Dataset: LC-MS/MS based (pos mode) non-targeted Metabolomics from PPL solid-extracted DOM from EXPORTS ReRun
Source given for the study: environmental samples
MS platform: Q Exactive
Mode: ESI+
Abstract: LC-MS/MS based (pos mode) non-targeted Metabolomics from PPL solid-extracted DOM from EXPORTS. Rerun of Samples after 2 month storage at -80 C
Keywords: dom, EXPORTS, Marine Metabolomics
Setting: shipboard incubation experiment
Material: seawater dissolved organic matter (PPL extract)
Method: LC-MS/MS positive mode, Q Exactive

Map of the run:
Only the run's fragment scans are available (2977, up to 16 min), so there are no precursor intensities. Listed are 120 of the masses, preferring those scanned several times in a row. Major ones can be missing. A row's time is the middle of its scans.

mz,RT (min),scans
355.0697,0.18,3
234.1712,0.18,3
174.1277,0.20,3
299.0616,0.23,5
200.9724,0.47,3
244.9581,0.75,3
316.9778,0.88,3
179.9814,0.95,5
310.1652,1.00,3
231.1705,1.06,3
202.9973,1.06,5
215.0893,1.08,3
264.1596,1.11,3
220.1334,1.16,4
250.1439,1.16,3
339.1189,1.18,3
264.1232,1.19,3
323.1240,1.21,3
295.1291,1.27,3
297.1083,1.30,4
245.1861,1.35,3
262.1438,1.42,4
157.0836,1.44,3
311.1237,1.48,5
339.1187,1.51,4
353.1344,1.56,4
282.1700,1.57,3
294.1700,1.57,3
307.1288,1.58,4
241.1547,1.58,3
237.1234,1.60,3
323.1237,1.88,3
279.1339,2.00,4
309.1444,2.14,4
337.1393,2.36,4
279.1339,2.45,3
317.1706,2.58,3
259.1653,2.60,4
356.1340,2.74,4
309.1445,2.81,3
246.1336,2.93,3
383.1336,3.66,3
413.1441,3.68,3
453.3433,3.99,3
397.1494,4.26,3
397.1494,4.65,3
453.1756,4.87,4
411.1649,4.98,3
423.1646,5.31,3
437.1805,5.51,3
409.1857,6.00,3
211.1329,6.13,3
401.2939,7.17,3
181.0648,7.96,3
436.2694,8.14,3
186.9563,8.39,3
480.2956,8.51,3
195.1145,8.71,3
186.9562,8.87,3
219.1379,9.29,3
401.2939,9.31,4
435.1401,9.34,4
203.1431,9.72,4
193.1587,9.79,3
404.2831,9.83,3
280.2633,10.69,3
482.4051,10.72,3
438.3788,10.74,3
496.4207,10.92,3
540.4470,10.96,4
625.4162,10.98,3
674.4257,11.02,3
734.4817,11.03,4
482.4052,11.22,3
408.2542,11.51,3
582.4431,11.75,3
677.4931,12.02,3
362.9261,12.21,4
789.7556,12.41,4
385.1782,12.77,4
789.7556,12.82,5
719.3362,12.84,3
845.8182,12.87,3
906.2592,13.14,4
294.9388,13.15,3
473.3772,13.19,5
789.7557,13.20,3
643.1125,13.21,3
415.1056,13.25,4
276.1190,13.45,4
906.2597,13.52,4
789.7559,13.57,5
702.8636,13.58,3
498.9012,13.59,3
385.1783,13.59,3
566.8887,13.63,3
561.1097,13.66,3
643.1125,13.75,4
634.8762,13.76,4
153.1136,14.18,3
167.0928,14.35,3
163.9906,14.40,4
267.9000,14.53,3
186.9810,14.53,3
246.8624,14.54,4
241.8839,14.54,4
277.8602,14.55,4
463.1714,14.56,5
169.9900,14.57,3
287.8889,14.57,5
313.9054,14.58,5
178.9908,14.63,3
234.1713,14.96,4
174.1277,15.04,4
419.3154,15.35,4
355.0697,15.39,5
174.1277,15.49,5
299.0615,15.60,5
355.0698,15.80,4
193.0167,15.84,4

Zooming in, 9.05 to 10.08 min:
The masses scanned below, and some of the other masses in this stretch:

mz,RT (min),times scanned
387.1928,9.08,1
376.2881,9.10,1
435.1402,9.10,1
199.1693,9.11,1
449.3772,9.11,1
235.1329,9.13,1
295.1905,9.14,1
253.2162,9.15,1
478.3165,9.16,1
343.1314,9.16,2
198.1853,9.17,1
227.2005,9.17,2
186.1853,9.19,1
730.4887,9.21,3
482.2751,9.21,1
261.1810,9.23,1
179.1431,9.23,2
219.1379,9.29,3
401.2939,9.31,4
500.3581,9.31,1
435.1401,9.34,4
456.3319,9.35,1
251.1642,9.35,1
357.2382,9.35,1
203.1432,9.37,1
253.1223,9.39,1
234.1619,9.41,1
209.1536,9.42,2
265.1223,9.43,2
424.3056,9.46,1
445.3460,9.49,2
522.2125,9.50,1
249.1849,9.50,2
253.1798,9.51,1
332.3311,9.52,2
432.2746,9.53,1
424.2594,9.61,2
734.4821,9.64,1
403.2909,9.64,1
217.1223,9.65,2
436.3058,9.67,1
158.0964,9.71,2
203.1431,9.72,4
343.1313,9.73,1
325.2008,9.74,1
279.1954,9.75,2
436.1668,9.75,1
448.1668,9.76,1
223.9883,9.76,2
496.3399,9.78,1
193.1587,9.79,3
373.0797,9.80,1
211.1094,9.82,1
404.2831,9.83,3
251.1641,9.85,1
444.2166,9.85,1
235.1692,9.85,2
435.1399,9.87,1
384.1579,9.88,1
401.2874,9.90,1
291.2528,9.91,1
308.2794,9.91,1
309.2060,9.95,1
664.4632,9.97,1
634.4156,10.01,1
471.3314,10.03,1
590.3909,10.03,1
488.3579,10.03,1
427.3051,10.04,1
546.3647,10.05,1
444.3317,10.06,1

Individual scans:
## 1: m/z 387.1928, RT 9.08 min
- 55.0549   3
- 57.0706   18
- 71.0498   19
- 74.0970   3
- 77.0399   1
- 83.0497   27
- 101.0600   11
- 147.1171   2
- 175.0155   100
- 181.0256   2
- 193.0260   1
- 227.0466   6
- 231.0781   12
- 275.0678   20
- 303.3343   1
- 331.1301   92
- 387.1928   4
Tentative composition C21H27N2O5+. Estimated probability 0.75.
Peak assignments: m/z 57.0706 C4H9+; m/z 71.0498 C4H7O+; m/z 83.0497 C5H7O+; m/z 101.0600 C5H9O2+; m/z 227.0466 C12H7N2O3+; m/z 331.1301 C17H19N2O5+; m/z 387.1928 C21H27N2O5+ precursor

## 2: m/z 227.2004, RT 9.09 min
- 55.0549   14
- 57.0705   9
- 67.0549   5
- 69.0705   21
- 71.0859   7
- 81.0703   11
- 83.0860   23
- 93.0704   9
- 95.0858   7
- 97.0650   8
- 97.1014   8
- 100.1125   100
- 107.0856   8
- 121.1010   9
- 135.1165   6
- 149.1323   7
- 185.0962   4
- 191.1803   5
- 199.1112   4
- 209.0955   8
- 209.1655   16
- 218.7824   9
The ion is C14H27O2+.

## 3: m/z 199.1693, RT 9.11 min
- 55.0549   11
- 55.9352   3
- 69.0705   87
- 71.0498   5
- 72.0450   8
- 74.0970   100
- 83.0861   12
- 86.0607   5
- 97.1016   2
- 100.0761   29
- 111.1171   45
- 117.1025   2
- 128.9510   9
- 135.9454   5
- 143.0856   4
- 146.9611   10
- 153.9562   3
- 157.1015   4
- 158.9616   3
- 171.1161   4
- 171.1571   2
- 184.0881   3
The ion is C12H23O2+. Estimated probability 0.98.
Peak assignments: m/z 55.0549 C4H7+; m/z 69.0705 C5H9+; m/z 71.0498 C4H7O+; m/z 83.0861 C6H11+; m/z 111.1171 C8H15+
Possible structures (probability): CC(C)C(=O)OCC(C)(C)C(O)C(C)C as [M+H-H2O]+ 12%; [(E)-6-methylhept-4-enyl] 2-methylpropanoate, CC(C)C=CCCCOC(=O)C(C)C as [M+H]+ 3%; something else 85%

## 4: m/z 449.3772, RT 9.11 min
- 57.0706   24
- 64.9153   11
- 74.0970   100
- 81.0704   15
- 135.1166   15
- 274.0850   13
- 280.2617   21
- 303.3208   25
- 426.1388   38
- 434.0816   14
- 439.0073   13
Mass differences fit C6H10O4 to 303.3208. Fragments with one fitting formula: 81.0704 C6H9+, 74.0970 C4H12N+. No formula scored well. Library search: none.

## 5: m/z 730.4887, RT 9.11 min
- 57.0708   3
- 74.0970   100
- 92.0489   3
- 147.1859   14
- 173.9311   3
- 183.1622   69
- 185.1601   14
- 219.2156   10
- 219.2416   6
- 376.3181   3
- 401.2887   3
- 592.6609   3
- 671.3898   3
Fragments with one fitting formula: 74.0970 C4H12N+. Tentative formulas, best first: C42H68NO9+ 0.30. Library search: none.

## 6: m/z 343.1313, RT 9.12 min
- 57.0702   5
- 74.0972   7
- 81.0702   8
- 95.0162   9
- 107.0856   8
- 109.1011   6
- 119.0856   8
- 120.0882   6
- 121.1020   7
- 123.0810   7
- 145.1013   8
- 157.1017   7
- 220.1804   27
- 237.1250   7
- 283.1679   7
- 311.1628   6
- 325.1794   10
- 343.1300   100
Fragments with one fitting formula: 157.1017 C12H13+, 145.1013 C11H13+, 123.0810 C8H11O+, 119.0856 C9H11+, 109.1011 C8H13+, 107.0856 C8H11+, 81.0702 C6H9+, 57.0702 C4H9+. No formula scored well. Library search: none.

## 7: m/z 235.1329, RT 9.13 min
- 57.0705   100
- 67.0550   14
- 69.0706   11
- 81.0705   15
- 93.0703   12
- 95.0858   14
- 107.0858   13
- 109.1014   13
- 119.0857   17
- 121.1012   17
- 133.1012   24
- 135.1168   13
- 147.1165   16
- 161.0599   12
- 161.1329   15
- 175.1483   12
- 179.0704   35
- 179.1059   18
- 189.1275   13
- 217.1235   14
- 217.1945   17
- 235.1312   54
Mass differences fit H2O to 217.1235, CH2O2 to 189.1275, C4H8 to 179.0704, C2H2O3 to 161.1329. Fragments with one fitting formula: 161.1329 C12H17+, 135.1168 C10H15+, 133.1012 C10H13+, 121.1012 C9H13+, 119.0857 C9H11+, 109.1014 C8H13+, 107.0858 C8H11+, 95.0858 C7H11+, 93.0703 C7H9+, 81.0705 C6H9+. No formula scored well. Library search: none.

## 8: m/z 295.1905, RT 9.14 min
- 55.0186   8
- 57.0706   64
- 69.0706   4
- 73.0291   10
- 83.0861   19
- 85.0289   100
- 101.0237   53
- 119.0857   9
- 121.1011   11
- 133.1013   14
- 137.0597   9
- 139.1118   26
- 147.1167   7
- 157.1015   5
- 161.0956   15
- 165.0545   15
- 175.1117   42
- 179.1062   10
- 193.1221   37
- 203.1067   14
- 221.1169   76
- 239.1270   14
C17H27O4+; most likely C17H26O4 as [M+H]+. No structure assigned. Estimated probability 0.88.
Peak assignments: m/z 55.0186 C3H3O+; m/z 57.0706 C4H9+; m/z 69.0706 C5H9+; m/z 73.0291 C3H5O2+; m/z 83.0861 C6H11+; m/z 85.0289 C4H5O2+; m/z 101.0237 C4H5O3+; m/z 119.0857 C9H11+; m/z 121.1011 C9H13+; m/z 133.1013 C10H13+; m/z 137.0597 C8H9O2+; m/z 139.1118 C9H15O+; m/z 147.1167 C11H15+; m/z 157.1015 C12H13+; m/z 161.0956 C11H13O+; m/z 165.0545 C9H9O3+; m/z 175.1117 C12H15O+; m/z 179.1062 C11H15O2+; m/z 193.1221 C12H17O2+; m/z 221.1169 C13H17O3+

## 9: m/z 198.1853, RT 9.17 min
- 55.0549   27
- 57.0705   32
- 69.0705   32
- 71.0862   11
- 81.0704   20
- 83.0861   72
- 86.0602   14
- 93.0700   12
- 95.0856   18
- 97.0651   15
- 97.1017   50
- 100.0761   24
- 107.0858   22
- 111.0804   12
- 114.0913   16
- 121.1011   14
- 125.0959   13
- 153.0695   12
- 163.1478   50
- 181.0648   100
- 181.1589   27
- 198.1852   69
The ion is C12H24NO+. Estimated probability 1.00.
Peak assignments: m/z 55.0549 C4H7+; m/z 57.0705 C4H9+; m/z 69.0705 C5H9+; m/z 71.0862 C5H11+; m/z 81.0704 C6H9+; m/z 83.0861 C6H11+; m/z 86.0602 C4H8NO+; m/z 93.0700 C7H9+; m/z 95.0856 C7H11+; m/z 97.0651 C6H9O+; m/z 97.1017 C7H13+; m/z 100.0761 C5H10NO+; m/z 107.0858 C8H11+; m/z 111.0804 C7H11O+; m/z 114.0913 C6H12NO+; m/z 121.1011 C9H13+; m/z 125.0959 C8H13O+; m/z 163.1478 C12H19+; m/z 181.1589 C12H21O+; m/z 198.1852 C12H24NO+ precursor

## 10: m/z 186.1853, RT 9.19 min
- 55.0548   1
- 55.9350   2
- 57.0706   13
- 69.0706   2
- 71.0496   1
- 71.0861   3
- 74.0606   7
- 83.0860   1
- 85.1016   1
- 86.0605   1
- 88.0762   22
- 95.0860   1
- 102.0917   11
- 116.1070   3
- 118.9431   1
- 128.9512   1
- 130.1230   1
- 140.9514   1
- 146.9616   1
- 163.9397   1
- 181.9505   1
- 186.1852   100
Likely undecanamide, CCCCCCCCCCC(N)=O or a close isomer (C11H23NO, [M+H]+). Estimated probability 0.73. Likely class: Fatty Acyls.
Peak assignments: m/z 57.0706 C4H9+; m/z 69.0706 C5H9+; m/z 71.0496 C4H7O+; m/z 71.0861 C5H11+; m/z 74.0606 C3H8NO+; m/z 83.0860 C6H11+; m/z 85.1016 C6H13+; m/z 88.0762 C4H10NO+; m/z 102.0917 C5H12NO+; m/z 116.1070 C6H14NO+; m/z 186.1852 C11H24NO+ precursor

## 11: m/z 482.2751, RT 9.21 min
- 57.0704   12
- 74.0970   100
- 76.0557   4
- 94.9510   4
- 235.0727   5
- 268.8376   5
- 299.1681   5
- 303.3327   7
Fragments with one fitting formula: 74.0970 C4H12N+, 57.0704 C4H9+. No formula scored well. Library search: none.

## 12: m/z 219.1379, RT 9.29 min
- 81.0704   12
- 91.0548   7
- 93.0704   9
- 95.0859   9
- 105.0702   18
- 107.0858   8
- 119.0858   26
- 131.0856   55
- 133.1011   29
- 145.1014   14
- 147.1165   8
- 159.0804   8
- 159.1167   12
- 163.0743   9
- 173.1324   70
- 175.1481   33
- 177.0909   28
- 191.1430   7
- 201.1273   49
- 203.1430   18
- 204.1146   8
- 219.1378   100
Level 3: related to the [M+H-H2O]+ ion of parthenolide, C=C1C(=O)OC2C1CCC(C)=CCCC1(C)OC21, with -C (-12.0000 Da). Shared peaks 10, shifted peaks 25. That gives C14H19O2+. Treat the relationship as a lead only.
Peak assignments: m/z 81.0704 C6H9+; m/z 91.0548 C7H7+; m/z 93.0704 C7H9+; m/z 95.0859 C7H11+; m/z 105.0702 C8H9+; m/z 107.0858 C8H11+; m/z 119.0858 C9H11+; m/z 131.0856 C10H11+; m/z 133.1011 C10H13+; m/z 145.1014 C11H13+; m/z 147.1165 C11H15+; m/z 159.0804 C11H11O+; m/z 159.1167 C12H15+; m/z 173.1324 C13H17+; m/z 175.1481 C13H19+; m/z 177.0909 C11H13O2+; m/z 191.1430 C13H19O+; m/z 201.1273 C14H17O+; m/z 219.1378 C14H19O2+ precursor

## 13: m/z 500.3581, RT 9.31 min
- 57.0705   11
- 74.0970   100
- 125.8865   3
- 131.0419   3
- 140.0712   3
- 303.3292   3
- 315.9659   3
Fragments with one fitting formula: 74.0970 C4H12N+. Tentative formulas, best first: C27H50NO7+ 0.47. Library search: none.

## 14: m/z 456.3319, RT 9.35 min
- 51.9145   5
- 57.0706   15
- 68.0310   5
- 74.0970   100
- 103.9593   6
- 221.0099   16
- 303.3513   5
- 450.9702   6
Tentative composition C25H46NO6+. Estimated probability 0.59.
Peak assignments: m/z 57.0706 C4H9+; m/z 74.0970 C4H12N+

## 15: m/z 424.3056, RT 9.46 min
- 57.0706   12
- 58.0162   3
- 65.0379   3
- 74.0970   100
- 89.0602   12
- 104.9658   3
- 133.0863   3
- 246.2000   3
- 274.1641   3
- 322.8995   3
The ion is C24H42NO5+. Estimated probability 0.90.
Peak assignments: m/z 57.0706 C4H9+; m/z 74.0970 C4H12N+

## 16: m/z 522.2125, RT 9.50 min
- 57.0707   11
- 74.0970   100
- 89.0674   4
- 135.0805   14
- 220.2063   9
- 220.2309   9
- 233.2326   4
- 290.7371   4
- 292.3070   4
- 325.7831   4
Tentative formulas, best first: C29H32NO8+ 0.54. Top candidate: [M+H]+ of C29H31NO8. Under C29H32NO8+: assigned product ions: 135.0805 C9H11O+, 74.0970 C4H12N+, 57.0707 C4H9+. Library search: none.

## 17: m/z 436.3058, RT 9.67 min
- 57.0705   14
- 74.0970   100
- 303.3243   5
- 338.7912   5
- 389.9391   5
The ion is C25H42NO5+. Another ion of the same compound would help confirm this. Estimated probability 0.96.
Peak assignments: m/z 57.0705 C4H9+

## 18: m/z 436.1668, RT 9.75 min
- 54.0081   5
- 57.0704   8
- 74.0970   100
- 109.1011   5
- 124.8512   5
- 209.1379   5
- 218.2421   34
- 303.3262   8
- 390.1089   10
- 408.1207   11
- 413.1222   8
Fragments with one fitting formula: 109.1011 C8H13+, 74.0970 C4H12N+, 57.0704 C4H9+. No formula scored well. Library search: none.

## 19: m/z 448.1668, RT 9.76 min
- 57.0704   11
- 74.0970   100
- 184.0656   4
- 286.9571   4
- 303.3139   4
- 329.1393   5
Fragments with one fitting formula: 74.0970 C4H12N+, 57.0704 C4H9+. No formula scored well. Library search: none.

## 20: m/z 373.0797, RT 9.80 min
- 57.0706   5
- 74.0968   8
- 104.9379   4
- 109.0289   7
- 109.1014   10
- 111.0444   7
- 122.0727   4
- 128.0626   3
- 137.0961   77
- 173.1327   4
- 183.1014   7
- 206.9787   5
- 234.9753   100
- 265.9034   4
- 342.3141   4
Tentative composition C20H22BrO2+. Another ion of the same compound would help confirm this. Estimated probability 0.70.
Peak assignments: m/z 57.0706 C4H9+; m/z 109.0289 C6H5O2+; m/z 109.1014 C8H13+; m/z 111.0444 C6H7O2+; m/z 137.0961 C9H13O+; m/z 234.9753 C11H8BrO+

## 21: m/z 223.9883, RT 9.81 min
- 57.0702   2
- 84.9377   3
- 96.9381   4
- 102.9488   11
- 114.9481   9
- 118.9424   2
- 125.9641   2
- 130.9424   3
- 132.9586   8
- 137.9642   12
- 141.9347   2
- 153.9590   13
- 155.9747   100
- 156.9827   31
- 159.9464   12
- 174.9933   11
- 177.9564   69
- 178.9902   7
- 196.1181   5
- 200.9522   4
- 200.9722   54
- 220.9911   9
Reads as inorganic or metal-containing ion. Estimated probability 0.80.

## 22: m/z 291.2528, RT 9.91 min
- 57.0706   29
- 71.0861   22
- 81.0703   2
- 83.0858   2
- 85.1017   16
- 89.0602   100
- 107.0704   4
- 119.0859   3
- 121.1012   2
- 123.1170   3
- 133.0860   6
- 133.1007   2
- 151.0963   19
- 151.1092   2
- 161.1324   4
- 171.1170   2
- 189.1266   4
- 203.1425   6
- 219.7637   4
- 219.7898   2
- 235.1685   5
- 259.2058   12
Tentatively 2-[2-(2-decoxyethoxy)ethoxy]ethanol, CCCCCCCCCCOCCOCCOCCO or a related isomer (C16H34O4, [M+H]+). Estimated probability 0.51.
Peak assignments: m/z 57.0706 C4H9+; m/z 71.0861 C5H11+; m/z 85.1017 C6H13+; m/z 107.0704 C4H11O3+; m/z 151.0963 C6H15O4+

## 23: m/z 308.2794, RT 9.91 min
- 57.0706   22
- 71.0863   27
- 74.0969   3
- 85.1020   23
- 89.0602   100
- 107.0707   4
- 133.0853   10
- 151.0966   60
Appears at about the same time as scan 22, and together they fit one molecule, C16H34O4, as [M+H]+ there and [M+NH4]+ here. The ion is then C16H38NO4+.
Peak assignments: m/z 57.0706 C4H9+; m/z 71.0863 C5H11+; m/z 85.1020 C6H13+; m/z 107.0707 C4H11O3+; m/z 151.0966 C6H15O4+
Possible structures for C16H34O4 [M+NH4]+ (probability): 2-[2-(2-decoxyethoxy)ethoxy]ethanol, CCCCCCCCCCOCCOCCOCCO 49%; 2-[2-[2-(8-methylnonoxy)ethoxy]ethoxy]ethanol, CC(C)CCCCCCCOCCOCCOCCO 14%; 2-[2-[2-(3-methylnonoxy)ethoxy]ethoxy]ethanol, CCCCCCC(C)CCOCCOCCOCCO 6%; 2-[2-[2-(7-methylnonoxy)ethoxy]ethoxy]ethanol, CCC(C)CCCCCCOCCOCCOCCO 4%; something else 27%

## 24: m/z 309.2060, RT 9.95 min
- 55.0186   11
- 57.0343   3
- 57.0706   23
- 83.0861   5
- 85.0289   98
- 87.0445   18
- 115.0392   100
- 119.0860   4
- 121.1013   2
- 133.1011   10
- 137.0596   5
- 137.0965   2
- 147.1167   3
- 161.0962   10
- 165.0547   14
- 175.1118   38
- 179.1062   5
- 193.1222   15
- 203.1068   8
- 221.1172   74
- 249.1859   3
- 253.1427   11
C18H29O4+; most likely C18H28O4 as [M+H]+. No structure assigned. Estimated probability 0.83.
Peak assignments: m/z 55.0186 C3H3O+; m/z 57.0706 C4H9+; m/z 83.0861 C6H11+; m/z 85.0289 C4H5O2+; m/z 87.0445 C4H7O2+; m/z 115.0392 C5H7O3+; m/z 133.1011 C10H13+; m/z 137.0596 C8H9O2+; m/z 161.0962 C11H13O+; m/z 165.0547 C9H9O3+; m/z 175.1118 C12H15O+; m/z 179.1062 C11H15O2+; m/z 193.1222 C12H17O2+; m/z 221.1172 C13H17O3+

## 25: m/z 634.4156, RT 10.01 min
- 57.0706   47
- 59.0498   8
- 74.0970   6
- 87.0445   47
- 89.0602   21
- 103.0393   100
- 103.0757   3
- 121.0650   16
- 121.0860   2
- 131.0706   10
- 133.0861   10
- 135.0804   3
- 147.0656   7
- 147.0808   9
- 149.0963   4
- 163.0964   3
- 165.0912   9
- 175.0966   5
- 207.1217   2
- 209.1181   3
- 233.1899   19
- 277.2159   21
C32H60NO11+; most likely C32H56O11 as [M+NH4]+. No structure assigned. Estimated probability 0.98. Likely class: Benzene and substituted derivatives.
Peak assignments: m/z 57.0706 C4H9+; m/z 59.0498 C3H7O+; m/z 87.0445 C4H7O2+; m/z 89.0602 C4H9O2+; m/z 103.0393 C4H7O3+; m/z 121.0650 C8H9O+; m/z 131.0706 C6H11O3+; m/z 133.0861 C6H13O3+; m/z 147.0656 C6H11O4+; m/z 147.0808 C10H11O+; m/z 165.0912 C10H13O2+; m/z 175.0966 C8H15O4+; m/z 233.1899 C16H25O+; m/z 277.2159 C18H29O2+
Possible structures for C32H56O11 [M+NH4]+ (probability): CC(C)(C)CC(C)(C)c1ccc(OCCOCCOCCOCCOCCOCCOCCOCCOCC(=O)O)cc1 (in silico) 9%; CCCCCCCCc1ccccc1OCCOCCOCCOCCOCCOCCOCCOCCOCC(=O)O 6%; CCCCCCCCc1ccc(OCCOCCOCCOCCOCCOCCOCCOCCOCC(=O)O)cc1 3%; something else 82%

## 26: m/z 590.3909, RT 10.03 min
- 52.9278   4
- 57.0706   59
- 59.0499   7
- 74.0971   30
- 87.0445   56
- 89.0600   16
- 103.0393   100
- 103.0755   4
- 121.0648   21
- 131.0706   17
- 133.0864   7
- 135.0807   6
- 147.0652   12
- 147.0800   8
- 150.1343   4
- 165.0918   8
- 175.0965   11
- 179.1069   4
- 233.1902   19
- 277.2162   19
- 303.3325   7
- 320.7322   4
The ion is C30H56NO10+. Estimated probability 0.95. Likely class: Benzene and substituted derivatives.
Peak assignments: m/z 57.0706 C4H9+; m/z 59.0499 C3H7O+; m/z 87.0445 C4H7O2+; m/z 89.0600 C4H9O2+; m/z 103.0393 C4H7O3+; m/z 121.0648 C8H9O+; m/z 131.0706 C6H11O3+; m/z 133.0864 C6H13O3+; m/z 135.0807 C9H11O+; m/z 147.0652 C6H11O4+; m/z 147.0800 C10H11O+; m/z 165.0918 C10H13O2+; m/z 175.0965 C8H15O4+; m/z 179.1069 C11H15O2+; m/z 233.1902 C16H25O+; m/z 277.2162 C18H29O2+

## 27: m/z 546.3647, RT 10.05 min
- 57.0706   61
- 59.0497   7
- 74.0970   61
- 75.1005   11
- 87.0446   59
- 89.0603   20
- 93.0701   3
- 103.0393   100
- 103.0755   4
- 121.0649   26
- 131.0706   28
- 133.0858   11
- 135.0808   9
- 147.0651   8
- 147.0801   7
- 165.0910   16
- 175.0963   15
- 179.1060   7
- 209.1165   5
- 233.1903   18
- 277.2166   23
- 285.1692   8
The ion is C28H52NO9+. Estimated probability 0.96.
Peak assignments: m/z 57.0706 C4H9+; m/z 59.0497 C3H7O+; m/z 87.0446 C4H7O2+; m/z 89.0603 C4H9O2+; m/z 103.0393 C4H7O3+; m/z 121.0649 C8H9O+; m/z 131.0706 C6H11O3+; m/z 133.0858 C6H13O3+; m/z 135.0808 C9H11O+; m/z 147.0651 C6H11O4+; m/z 147.0801 C10H11O+; m/z 165.0910 C10H13O2+; m/z 175.0963 C8H15O4+; m/z 233.1903 C16H25O+; m/z 277.2166 C18H29O2+

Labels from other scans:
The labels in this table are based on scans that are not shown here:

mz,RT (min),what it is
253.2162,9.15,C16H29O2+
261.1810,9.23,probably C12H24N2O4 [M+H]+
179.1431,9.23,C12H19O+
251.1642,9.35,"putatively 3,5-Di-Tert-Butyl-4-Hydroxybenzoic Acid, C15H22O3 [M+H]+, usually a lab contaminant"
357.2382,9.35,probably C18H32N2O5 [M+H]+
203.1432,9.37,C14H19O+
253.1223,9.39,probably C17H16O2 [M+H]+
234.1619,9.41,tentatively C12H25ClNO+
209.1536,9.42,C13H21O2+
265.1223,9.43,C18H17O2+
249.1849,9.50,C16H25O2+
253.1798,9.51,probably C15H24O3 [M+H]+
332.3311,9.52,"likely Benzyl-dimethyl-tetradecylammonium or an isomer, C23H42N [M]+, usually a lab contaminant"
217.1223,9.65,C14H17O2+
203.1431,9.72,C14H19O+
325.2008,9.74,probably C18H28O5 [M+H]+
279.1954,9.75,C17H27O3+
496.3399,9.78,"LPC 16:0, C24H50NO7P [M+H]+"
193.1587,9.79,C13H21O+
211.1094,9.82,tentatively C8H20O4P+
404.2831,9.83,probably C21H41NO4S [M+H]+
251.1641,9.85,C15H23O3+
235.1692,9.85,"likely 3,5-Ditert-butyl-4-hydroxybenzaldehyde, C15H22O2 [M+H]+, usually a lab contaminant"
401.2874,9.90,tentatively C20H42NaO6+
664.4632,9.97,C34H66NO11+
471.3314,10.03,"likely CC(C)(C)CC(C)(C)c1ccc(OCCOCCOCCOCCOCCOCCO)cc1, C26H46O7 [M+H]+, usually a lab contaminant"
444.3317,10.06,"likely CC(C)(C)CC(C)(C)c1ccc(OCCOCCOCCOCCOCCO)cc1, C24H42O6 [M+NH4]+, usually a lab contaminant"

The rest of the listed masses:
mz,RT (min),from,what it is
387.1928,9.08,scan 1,tentatively C21H27N2O5+
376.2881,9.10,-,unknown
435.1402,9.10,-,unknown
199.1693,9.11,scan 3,C12H23O2+
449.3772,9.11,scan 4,unknown
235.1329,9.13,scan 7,unknown
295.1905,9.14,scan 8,probably C17H26O4 [M+H]+
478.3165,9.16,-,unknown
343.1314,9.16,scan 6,unknown
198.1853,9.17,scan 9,C12H24NO+
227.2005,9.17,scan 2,probably C14H27O2+
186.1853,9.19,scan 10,"likely undecanamide or an isomer, C11H23NO [M+H]+"
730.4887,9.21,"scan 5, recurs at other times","unknown (perhaps background, or a peak's tail)"
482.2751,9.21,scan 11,unknown
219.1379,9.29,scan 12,C14H19O2+
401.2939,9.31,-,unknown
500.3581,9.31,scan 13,unknown
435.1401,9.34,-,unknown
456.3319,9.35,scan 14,tentatively C25H46NO6+
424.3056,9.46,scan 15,C24H42NO5+
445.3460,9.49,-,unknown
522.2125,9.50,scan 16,unknown
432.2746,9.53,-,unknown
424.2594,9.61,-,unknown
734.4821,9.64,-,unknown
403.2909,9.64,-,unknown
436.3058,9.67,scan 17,probably C25H42NO5+
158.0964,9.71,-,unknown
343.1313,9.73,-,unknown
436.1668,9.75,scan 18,unknown
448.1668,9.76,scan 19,unknown
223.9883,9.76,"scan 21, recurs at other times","probably an inorganic or metal-containing ion (perhaps background, or a peak's tail)"
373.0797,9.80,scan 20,tentatively C20H22BrO2+
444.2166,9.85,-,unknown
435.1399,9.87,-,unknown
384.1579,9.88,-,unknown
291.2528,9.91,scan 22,"tentatively 2-[2-(2-decoxyethoxy)ethoxy]ethanol or an isomer, C16H34O4 [M+H]+, usually a lab contaminant"
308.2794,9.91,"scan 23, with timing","probably [M+NH4]+ of the molecule that gives 291.2528 (tentatively 2-[2-(2-decoxyethoxy)ethoxy]ethanol or an isomer), usually a lab contaminant"
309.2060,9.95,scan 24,probably C18H28O4 [M+H]+
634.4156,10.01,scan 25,probably C32H56O11 [M+NH4]+
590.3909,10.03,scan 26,C30H56NO10+
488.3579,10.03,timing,"probably [M+NH4]+ of the molecule that gives 471.3314 (C26H46O7), usually a lab contaminant"
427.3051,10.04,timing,"probably [M+H]+ of the molecule that gives 444.3317 (likely CC(C)(C)CC(C)(C)c1ccc(OCCOCCOCCOCCOCCO)cc1), usually a lab contaminant"
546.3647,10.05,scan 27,C28H52NO9+

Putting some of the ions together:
- At 9.91 min, 2 masses probably come from one molecule, tentatively 2-[2-(2-decoxyethoxy)ethoxy]ethanol or an isomer (C16H34O4), usually a lab contaminant: 291.2528 [M+H]+ and 308.2794 [M+NH4]+.
- At 10.03 min, 2 masses probably come from one molecule, likely CC(C)(C)CC(C)(C)c1ccc(OCCOCCOCCOCCOCCOCCO)cc1 (C26H46O7), usually a lab contaminant: 471.3314 [M+H]+ and 488.3579 [M+NH4]+.
- At 10.06 min, 2 masses probably come from one molecule, likely CC(C)(C)CC(C)(C)c1ccc(OCCOCCOCCOCCOCCO)cc1 (C24H42O6), usually a lab contaminant: 444.3317 [M+NH4]+ and 427.3051 [M+H]+.